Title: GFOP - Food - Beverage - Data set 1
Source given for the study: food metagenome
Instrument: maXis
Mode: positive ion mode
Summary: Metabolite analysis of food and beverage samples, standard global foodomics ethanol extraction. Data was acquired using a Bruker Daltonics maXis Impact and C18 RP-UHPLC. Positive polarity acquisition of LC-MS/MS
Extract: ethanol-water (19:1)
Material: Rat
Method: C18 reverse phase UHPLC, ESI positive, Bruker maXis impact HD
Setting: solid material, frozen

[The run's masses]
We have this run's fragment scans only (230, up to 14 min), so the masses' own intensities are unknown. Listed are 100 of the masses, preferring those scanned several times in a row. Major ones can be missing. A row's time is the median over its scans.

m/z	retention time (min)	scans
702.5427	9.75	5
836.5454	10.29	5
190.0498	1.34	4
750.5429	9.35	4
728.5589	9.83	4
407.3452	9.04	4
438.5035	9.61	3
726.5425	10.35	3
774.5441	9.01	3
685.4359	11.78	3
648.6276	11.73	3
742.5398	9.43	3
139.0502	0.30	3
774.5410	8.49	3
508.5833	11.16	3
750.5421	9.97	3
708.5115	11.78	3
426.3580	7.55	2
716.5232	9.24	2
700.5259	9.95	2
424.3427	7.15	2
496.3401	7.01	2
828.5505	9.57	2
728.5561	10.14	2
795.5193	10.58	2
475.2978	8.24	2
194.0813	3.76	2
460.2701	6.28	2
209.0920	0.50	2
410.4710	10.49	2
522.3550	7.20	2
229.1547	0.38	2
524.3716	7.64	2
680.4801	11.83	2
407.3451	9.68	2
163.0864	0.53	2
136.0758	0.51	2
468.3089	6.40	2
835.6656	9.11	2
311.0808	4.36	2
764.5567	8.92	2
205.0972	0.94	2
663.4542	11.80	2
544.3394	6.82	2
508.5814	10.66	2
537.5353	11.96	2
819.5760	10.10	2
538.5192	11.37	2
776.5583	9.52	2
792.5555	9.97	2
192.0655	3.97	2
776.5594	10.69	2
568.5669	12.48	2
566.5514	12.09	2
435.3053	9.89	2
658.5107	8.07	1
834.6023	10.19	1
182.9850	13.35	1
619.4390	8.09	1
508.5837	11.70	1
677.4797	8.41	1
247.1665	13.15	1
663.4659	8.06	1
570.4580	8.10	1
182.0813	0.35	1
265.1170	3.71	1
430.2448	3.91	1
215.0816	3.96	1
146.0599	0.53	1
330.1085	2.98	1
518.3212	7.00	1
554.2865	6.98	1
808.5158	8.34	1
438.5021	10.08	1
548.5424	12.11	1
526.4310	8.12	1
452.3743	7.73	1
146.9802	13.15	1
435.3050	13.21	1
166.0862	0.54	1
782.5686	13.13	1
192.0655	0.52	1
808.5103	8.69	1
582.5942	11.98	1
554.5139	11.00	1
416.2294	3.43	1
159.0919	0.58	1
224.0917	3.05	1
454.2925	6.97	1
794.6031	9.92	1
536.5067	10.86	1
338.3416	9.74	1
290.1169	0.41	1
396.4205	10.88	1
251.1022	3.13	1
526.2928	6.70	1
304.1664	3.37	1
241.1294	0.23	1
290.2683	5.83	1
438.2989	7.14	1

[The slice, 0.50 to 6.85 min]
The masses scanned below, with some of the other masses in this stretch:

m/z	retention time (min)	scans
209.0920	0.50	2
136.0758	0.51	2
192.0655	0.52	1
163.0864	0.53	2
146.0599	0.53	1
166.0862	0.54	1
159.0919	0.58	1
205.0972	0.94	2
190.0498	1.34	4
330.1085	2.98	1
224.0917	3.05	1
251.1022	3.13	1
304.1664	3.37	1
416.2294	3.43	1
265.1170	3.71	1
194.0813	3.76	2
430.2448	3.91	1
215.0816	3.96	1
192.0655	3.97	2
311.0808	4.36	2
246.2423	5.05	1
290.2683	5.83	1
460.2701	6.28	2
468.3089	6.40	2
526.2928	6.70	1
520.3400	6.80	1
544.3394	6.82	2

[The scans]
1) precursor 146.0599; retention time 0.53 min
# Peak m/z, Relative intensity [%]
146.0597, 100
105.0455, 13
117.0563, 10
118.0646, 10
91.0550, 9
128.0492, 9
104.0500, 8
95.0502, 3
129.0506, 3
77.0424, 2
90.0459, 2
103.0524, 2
The ion is C9H8NO+. Possibly formed in the source.
Peak assignments:
  90.0459 = C7H6+•
  91.0550 = C7H7+
  104.0500 = C7H6N+
  118.0646 = C8H8N+
  128.0492 = C9H6N+
  146.0597 = precursor

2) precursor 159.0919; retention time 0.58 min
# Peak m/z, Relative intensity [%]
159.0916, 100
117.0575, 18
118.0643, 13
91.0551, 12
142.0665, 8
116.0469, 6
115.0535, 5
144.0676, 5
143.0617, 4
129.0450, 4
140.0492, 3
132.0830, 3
The ion is C10H11N2+.
Peak assignments:
  91.0551 = C7H7+
  115.0535 = C9H7+
  117.0575 = C8H7N+•
  129.0450 = C8H5N2+
  144.0676 = C9H8N2+•
  159.0916 = precursor

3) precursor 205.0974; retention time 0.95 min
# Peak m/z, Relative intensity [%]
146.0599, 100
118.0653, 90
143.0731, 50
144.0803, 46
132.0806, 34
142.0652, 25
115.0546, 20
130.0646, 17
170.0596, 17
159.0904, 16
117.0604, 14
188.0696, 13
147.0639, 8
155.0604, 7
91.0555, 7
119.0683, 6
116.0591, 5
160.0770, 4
Level 2: Tryptophan | C11H12N2O2 | [M+H]+ | c1ccc2[nH]cc(CC(N)C(=O)O)c2c1. Belongs to Indoles and derivatives.
Peak assignments:
  115.0546 = C9H7+
  118.0653 = C8H8N+
  130.0646 = C9H8N+ indolylmethyl (quinolinium)
  132.0806 = C9H10N+
  142.0652 = C10H8N+
  143.0731 = C10H9N+•
  144.0803 = C10H10N+
  146.0599 = C9H8NO+
  170.0596 = C11H8NO+

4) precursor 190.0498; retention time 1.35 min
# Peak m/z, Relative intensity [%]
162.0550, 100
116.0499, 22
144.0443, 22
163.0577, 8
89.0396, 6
[M+H]+, C10H7NO3, O=C(O)c1cc(=O)c2ccccc2[nH]1, Kynurenic acid [level 2] The spectrum does not separate it from 1-oxo-1,2-dihydroisoquinoline-3-carboxylic acid (O=C(O)c1cc2ccccc2c(=O)[nH]1). (Organoheterocyclic compounds > Quinolines and derivatives).
Peak assignments:
  89.0396 = C7H5+
  116.0499 = C8H6N+
  144.0443 = C9H6NO+
  162.0550 = C9H8NO2+

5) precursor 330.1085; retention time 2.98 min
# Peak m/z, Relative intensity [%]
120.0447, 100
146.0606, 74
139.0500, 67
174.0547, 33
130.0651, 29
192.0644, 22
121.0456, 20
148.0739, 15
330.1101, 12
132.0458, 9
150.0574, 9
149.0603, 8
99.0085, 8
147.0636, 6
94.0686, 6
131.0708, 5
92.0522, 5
Ion C16H16N3O5+, likely [M+H]+ of C16H15N3O5; structure open.
Peak assignments:
  99.0085 = C4H3O3+
  120.0447 = C7H6NO+
  130.0651 = C9H8N+
  139.0500 = C6H7N2O2+
  146.0606 = C9H8NO+
  149.0603 = C9H9O2+
  174.0547 = C10H8NO2+
  330.1101 = precursor

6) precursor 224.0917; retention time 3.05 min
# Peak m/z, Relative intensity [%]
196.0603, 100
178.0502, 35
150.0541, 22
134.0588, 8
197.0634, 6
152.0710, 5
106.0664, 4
Ion C11H14NO4+, likely [M+H]+ of C11H13NO4; structure open.
Peak assignments:
  152.0710 = C8H10NO2+
  178.0502 = C9H8NO3+
  196.0603 = C9H10NO4+
Structure candidates for C11H13NO4 [M+H]+, most likely first:
  CCOC(=O)C(O)C(=O)c1ccc(C)nc1 (in silico) (0.12)
  2-(4-ethoxycarbonylanilino)acetic acid, CCOC(=O)c1ccc(NCC(=O)O)cc1 (0.03)
  none of these (0.85)

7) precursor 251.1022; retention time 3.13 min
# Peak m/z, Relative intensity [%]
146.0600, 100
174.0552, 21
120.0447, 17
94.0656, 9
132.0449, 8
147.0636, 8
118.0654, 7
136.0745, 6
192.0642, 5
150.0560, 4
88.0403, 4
C12H14N2O4, [M+H]+: CC(=O)NC(CC(=O)c1ccccc1N)C(=O)O or an isomer (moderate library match).
Peak assignments:
  88.0403 = C3H6NO2+
  94.0656 = C6H8N+
  120.0447 = C7H6NO+
  132.0449 = C8H6NO+
  146.0600 = C9H8NO+
  150.0560 = C8H8NO2+
  174.0552 = C10H8NO2+

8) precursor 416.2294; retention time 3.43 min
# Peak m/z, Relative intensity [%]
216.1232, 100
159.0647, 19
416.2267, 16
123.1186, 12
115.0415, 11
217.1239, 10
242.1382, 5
Ion C20H34NO8+, likely [M+H]+ of C20H33NO8; structure open.
Peak assignments:
  115.0415 = C8H5N+•
  159.0647 = C7H11O4+
  216.1232 = C10H18NO4+
  242.1382 = C12H20NO4+
  416.2267 = precursor
Structure candidates for C20H33NO8 [M+H]+, most likely first:
  COC(=O)CCC(=O)OCCN1C(C)(C)CC(OC(=O)CCC(=O)O)CC1(C)C (in silico) (0.13)
  none of these (0.87)

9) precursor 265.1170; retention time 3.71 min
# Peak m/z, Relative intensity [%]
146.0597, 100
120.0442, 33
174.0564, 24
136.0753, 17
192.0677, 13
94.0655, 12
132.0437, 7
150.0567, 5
Ion C13H17N2O4+, likely [M+H]+ of C13H16N2O4; structure open.
Peak assignments:
  94.0655 = C6H8N+
  120.0442 = C7H6NO+
  132.0437 = C8H6NO+
  136.0753 = C8H10NO+
  146.0597 = C9H8NO+
  192.0677 = C13H8N2+•
Structure candidates for C13H16N2O4 [M+H]+, most likely first:
  methyl 2-acetamido-4-(2-aminophenyl)-4-oxobutanoate, COC(=O)C(CC(=O)c1ccccc1N)NC(C)=O (in silico) (0.19)
  none of these (0.81)

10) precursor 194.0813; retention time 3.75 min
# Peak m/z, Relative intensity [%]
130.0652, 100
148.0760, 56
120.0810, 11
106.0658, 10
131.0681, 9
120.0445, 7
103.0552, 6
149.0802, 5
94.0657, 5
Ion C10H12NO3+, likely [M+H]+ of C10H11NO3; structure open.
Peak assignments:
  94.0657 = C6H8N+
  103.0552 = C8H7+
  106.0658 = C7H8N+
  120.0445 = C7H6NO+
  120.0810 = C8H10N+
  130.0652 = C9H8N+
  148.0760 = C9H10NO+
Structure candidates for C10H11NO3 [M+H]+, most likely first:
  4-(2-aminophenyl)-4-oxobutanoic acid, Nc1ccccc1C(=O)CCC(=O)O (0.46)
  none of these (0.54)

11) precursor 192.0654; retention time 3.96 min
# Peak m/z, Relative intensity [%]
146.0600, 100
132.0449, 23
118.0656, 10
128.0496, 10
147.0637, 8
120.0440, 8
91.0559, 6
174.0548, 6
Ion C10H10NO3+, likely [M+H]+ of C10H9NO3; structure open.
Peak assignments:
  118.0656 = C8H8N+
  120.0440 = C7H6NO+
  128.0496 = C9H6N+
  132.0449 = C8H6NO+
  146.0600 = C9H8NO+
  174.0548 = C10H8NO2+

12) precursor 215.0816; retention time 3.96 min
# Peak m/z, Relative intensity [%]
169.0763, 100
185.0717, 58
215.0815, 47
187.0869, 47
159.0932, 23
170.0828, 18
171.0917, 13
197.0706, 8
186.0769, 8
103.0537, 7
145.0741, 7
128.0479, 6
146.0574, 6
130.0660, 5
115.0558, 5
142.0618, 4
Ion C12H11N2O2+, likely [M+H]+ of C12H10N2O2; structure open.
Peak assignments:
  103.0537 = C8H7+
  130.0660 = C9H8N+
  169.0763 = C11H9N2+
  171.0917 = C11H11N2+
  185.0717 = C11H9N2O+
  187.0869 = C11H11N2O+
  197.0706 = C12H9N2O+
  215.0815 = precursor
Structure candidates for C12H10N2O2 [M+H]+, most likely first:
  4-methyl-2,2'-bipyridine-4'-carboxylic acid, Cc1ccnc(-c2cc(C(=O)O)ccn2)c1 (0.28)
  none of these (0.72)

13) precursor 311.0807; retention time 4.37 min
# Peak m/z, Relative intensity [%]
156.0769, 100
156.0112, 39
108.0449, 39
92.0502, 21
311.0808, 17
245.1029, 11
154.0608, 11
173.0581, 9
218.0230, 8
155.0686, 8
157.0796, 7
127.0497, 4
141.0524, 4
Likely Sulfadimethoxine, COc1cc(NS(=O)(=O)c2ccc(N)cc2)nc(OC)n1 (C12H14N4O4S, [M+H]+). Class: Benzene and substituted derivatives.
Peak assignments:
  92.0502 = C6H6N+
  108.0449 = C6H6NO+
  127.0497 = C5H7N2O2+
  154.0608 = C6H8N3O2+
  156.0112 = C6H6NO2S+
  156.0769 = C6H10N3O2+
  218.0230 = C6H8N3O4S+
  245.1029 = C12H13N4O2+
  311.0808 = precursor
Structure candidates for C12H14N4O4S [M+H]+, most likely first:
  Sulfadimethoxine, COc1cc(NS(=O)(=O)c2ccc(N)cc2)nc(OC)n1 (0.79)
  sulphamoprine, COc1cc(OC)nc(NS(=O)(=O)c2ccc(N)cc2)n1 (0.09)
  Sulfadoxine, COc1ncnc(NS(=O)(=O)c2ccc(N)cc2)c1OC (0.05)
  none of these (0.07)

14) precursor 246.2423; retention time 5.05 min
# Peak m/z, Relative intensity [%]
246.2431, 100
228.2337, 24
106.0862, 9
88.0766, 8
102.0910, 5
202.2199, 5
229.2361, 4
The ion is C14H32NO2+.

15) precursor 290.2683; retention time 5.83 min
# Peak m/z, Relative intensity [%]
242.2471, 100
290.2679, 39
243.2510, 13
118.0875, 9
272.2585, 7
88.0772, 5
The ion is C16H36NO3+.

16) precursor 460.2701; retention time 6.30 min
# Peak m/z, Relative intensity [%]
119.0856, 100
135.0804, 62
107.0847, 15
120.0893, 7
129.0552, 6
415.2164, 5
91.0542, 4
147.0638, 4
Low-mass fragments fit 135.0804 C9H11O+, 129.0552 C6H9O3+, 119.0856 C9H11+. No formula scored well. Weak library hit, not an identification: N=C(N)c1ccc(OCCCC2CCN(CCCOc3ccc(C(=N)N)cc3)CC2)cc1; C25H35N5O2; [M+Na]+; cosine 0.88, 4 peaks.

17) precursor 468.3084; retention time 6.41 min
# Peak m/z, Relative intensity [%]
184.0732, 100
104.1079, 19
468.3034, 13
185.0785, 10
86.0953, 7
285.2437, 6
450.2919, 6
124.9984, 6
lysophosphatidylcholine; LPC 14:0; C22H46NO7P; [M+H]+.
Peak assignments:
  104.1079 = C5H14NO+
  184.0732 = C5H15NO4P+
  285.2437 = C17H33O3+

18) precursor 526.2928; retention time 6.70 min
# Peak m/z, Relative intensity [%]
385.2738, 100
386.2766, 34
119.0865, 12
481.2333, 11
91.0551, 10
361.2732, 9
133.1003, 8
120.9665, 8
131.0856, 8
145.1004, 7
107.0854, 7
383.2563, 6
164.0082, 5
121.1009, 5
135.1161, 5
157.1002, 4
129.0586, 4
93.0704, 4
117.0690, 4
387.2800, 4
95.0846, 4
Level 3: LPE 22:6 | C27H44NO7P | [M+H]+.
Peak assignments:
  91.0551 = C7H7+
  93.0704 = C7H9+
  107.0854 = C8H11+
  119.0865 = C9H11+
  121.1009 = C9H13+
  131.0856 = C10H11+
  135.1161 = C10H15+
  361.2732 = C23H37O3+
  383.2563 = C18H40O6P+
  385.2738 = C25H37O3+

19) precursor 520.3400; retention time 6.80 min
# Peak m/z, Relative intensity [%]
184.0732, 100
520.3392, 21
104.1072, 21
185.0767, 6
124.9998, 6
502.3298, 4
Level 3: LPC 18:2 | C26H50NO7P | [M+H]+. The chain is known only by its carbons and double bonds.
Peak assignments:
  104.1072 = C5H14NO+
  124.9998 = C2H6O4P+
  184.0732 = C5H15NO4P+
  502.3298 = C26H49NO6P+
  520.3392 = precursor

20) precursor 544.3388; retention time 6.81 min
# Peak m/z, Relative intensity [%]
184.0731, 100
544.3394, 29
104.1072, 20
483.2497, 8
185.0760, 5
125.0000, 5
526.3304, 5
Lipid: LPC 20:4 (C28H50NO7P, [M+H]+).
Peak assignments:
  104.1072 = C5H14NO+
  125.0000 = C2H6O4P+
  184.0731 = C5H15NO4P+
  526.3304 = C28H49NO6P+
  544.3394 = precursor

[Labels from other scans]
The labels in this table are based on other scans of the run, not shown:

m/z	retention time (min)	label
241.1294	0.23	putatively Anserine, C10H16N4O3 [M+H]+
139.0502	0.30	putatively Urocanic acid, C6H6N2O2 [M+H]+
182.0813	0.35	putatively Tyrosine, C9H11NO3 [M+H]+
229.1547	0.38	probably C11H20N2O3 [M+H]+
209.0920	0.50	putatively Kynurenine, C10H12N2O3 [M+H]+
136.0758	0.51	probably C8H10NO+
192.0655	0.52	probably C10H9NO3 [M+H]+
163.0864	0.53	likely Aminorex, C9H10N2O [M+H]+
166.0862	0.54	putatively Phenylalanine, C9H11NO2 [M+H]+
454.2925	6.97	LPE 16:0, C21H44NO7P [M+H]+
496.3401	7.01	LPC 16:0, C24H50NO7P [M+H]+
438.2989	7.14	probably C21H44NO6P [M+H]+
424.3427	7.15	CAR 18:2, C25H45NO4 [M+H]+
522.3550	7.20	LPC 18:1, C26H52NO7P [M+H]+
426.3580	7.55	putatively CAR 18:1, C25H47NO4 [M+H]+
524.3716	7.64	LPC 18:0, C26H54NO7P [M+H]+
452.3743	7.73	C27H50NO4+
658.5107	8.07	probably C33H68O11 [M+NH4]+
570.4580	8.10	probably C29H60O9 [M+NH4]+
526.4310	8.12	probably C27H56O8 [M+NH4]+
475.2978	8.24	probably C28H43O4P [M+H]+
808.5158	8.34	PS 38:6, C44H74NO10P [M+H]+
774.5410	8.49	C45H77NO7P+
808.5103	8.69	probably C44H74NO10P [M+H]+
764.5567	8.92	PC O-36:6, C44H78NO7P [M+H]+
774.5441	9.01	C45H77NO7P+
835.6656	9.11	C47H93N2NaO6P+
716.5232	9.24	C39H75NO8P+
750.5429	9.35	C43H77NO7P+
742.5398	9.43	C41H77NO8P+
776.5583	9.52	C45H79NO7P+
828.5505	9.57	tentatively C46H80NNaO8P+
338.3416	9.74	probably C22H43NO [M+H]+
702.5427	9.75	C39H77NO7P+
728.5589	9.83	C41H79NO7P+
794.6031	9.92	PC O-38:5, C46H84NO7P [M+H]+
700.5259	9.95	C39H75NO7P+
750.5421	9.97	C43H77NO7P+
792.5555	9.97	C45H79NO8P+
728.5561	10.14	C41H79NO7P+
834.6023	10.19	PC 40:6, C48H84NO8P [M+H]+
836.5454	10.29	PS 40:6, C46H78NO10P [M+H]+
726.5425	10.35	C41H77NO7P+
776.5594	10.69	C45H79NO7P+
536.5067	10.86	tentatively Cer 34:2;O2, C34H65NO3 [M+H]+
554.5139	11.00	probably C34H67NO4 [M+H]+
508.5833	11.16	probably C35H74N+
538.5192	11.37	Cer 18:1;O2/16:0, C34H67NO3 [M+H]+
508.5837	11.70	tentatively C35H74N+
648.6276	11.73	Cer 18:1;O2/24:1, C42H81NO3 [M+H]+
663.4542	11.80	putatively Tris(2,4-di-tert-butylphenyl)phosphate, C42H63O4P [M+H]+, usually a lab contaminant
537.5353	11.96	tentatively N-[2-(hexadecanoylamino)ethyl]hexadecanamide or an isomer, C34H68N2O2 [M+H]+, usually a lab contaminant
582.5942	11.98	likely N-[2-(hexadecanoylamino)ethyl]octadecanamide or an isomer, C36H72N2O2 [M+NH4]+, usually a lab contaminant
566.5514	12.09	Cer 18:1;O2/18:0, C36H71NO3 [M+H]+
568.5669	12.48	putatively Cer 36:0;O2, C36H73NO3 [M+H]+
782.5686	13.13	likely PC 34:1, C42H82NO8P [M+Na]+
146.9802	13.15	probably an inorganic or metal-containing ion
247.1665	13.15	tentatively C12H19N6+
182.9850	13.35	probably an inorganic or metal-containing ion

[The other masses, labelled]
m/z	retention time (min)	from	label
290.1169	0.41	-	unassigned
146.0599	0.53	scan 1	C9H8NO+
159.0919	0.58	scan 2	C10H11N2+
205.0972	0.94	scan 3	putatively Tryptophan, C11H12N2O2 [M+H]+
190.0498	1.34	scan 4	putatively Kynurenic acid or an isomer, C10H7NO3 [M+H]+
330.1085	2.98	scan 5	probably C16H15N3O5 [M+H]+
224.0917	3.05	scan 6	probably C11H13NO4 [M+H]+
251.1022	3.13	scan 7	tentatively CC(=O)NC(CC(=O)c1ccccc1N)C(=O)O or an isomer, C12H14N2O4 [M+H]+
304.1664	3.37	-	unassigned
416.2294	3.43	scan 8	probably C20H33NO8 [M+H]+
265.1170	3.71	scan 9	probably C13H16N2O4 [M+H]+
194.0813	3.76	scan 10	probably C10H11NO3 [M+H]+
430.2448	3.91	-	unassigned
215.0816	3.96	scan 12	probably C12H10N2O2 [M+H]+
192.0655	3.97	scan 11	probably C10H9NO3 [M+H]+
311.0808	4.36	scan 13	likely Sulfadimethoxine, C12H14N4O4S [M+H]+, often an added standard
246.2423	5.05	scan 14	probably C14H32NO2+
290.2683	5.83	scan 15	probably C16H36NO3+
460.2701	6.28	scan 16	unassigned
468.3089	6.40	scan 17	LPC 14:0, C22H46NO7P [M+H]+
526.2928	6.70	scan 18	LPE 22:6, C27H44NO7P [M+H]+
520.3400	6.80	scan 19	LPC 18:2, C26H50NO7P [M+H]+
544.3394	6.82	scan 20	LPC 20:4, C28H50NO7P [M+H]+
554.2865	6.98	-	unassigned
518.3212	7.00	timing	probably [M+Na]+ of the molecule that gives 496.3401 (LPC 16:0)
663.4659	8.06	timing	probably [M+Na]+ of the molecule that gives 658.5107 (C33H68O11)
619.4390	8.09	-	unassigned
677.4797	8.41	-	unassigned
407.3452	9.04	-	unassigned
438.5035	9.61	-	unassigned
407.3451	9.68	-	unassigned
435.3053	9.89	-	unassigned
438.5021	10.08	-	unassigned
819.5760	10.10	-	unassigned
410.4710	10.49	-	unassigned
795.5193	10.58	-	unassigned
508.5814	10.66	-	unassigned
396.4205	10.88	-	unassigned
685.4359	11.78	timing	probably [M+Na]+ of the molecule that gives 663.4542 (putatively Tris(2,4-di-tert-butylphenyl)phosphate), usually a lab contaminant
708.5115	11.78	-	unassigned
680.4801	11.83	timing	probably [M+NH4]+ of the molecule that gives 663.4542 (putatively Tris(2,4-di-tert-butylphenyl)phosphate), usually a lab contaminant
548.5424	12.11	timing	probably [M+H-H2O]+ of the molecule that gives 566.5514 (Cer 18:1;O2/18:0)
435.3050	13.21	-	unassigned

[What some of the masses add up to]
- At 7.01 min, 2 masses probably come from one molecule, LPC 16:0 (C24H50NO7P): 496.3401 [M+H]+ and 518.3212 [M+Na]+.
- At 8.07 min, 2 masses probably come from one molecule, C33H68O11: 658.5107 [M+NH4]+ and 663.4659 [M+Na]+.
- At 11.80 min, 3 masses probably come from one molecule, putatively Tris(2,4-di-tert-butylphenyl)phosphate (C42H63O4P), usually a lab contaminant: 663.4542 [M+H]+, 685.4359 [M+Na]+ and 680.4801 [M+NH4]+.
- At 12.09 min, 2 masses probably come from one molecule, Cer 18:1;O2/18:0 (C36H71NO3): 566.5514 [M+H]+ and 548.5424 [M+H-H2O]+.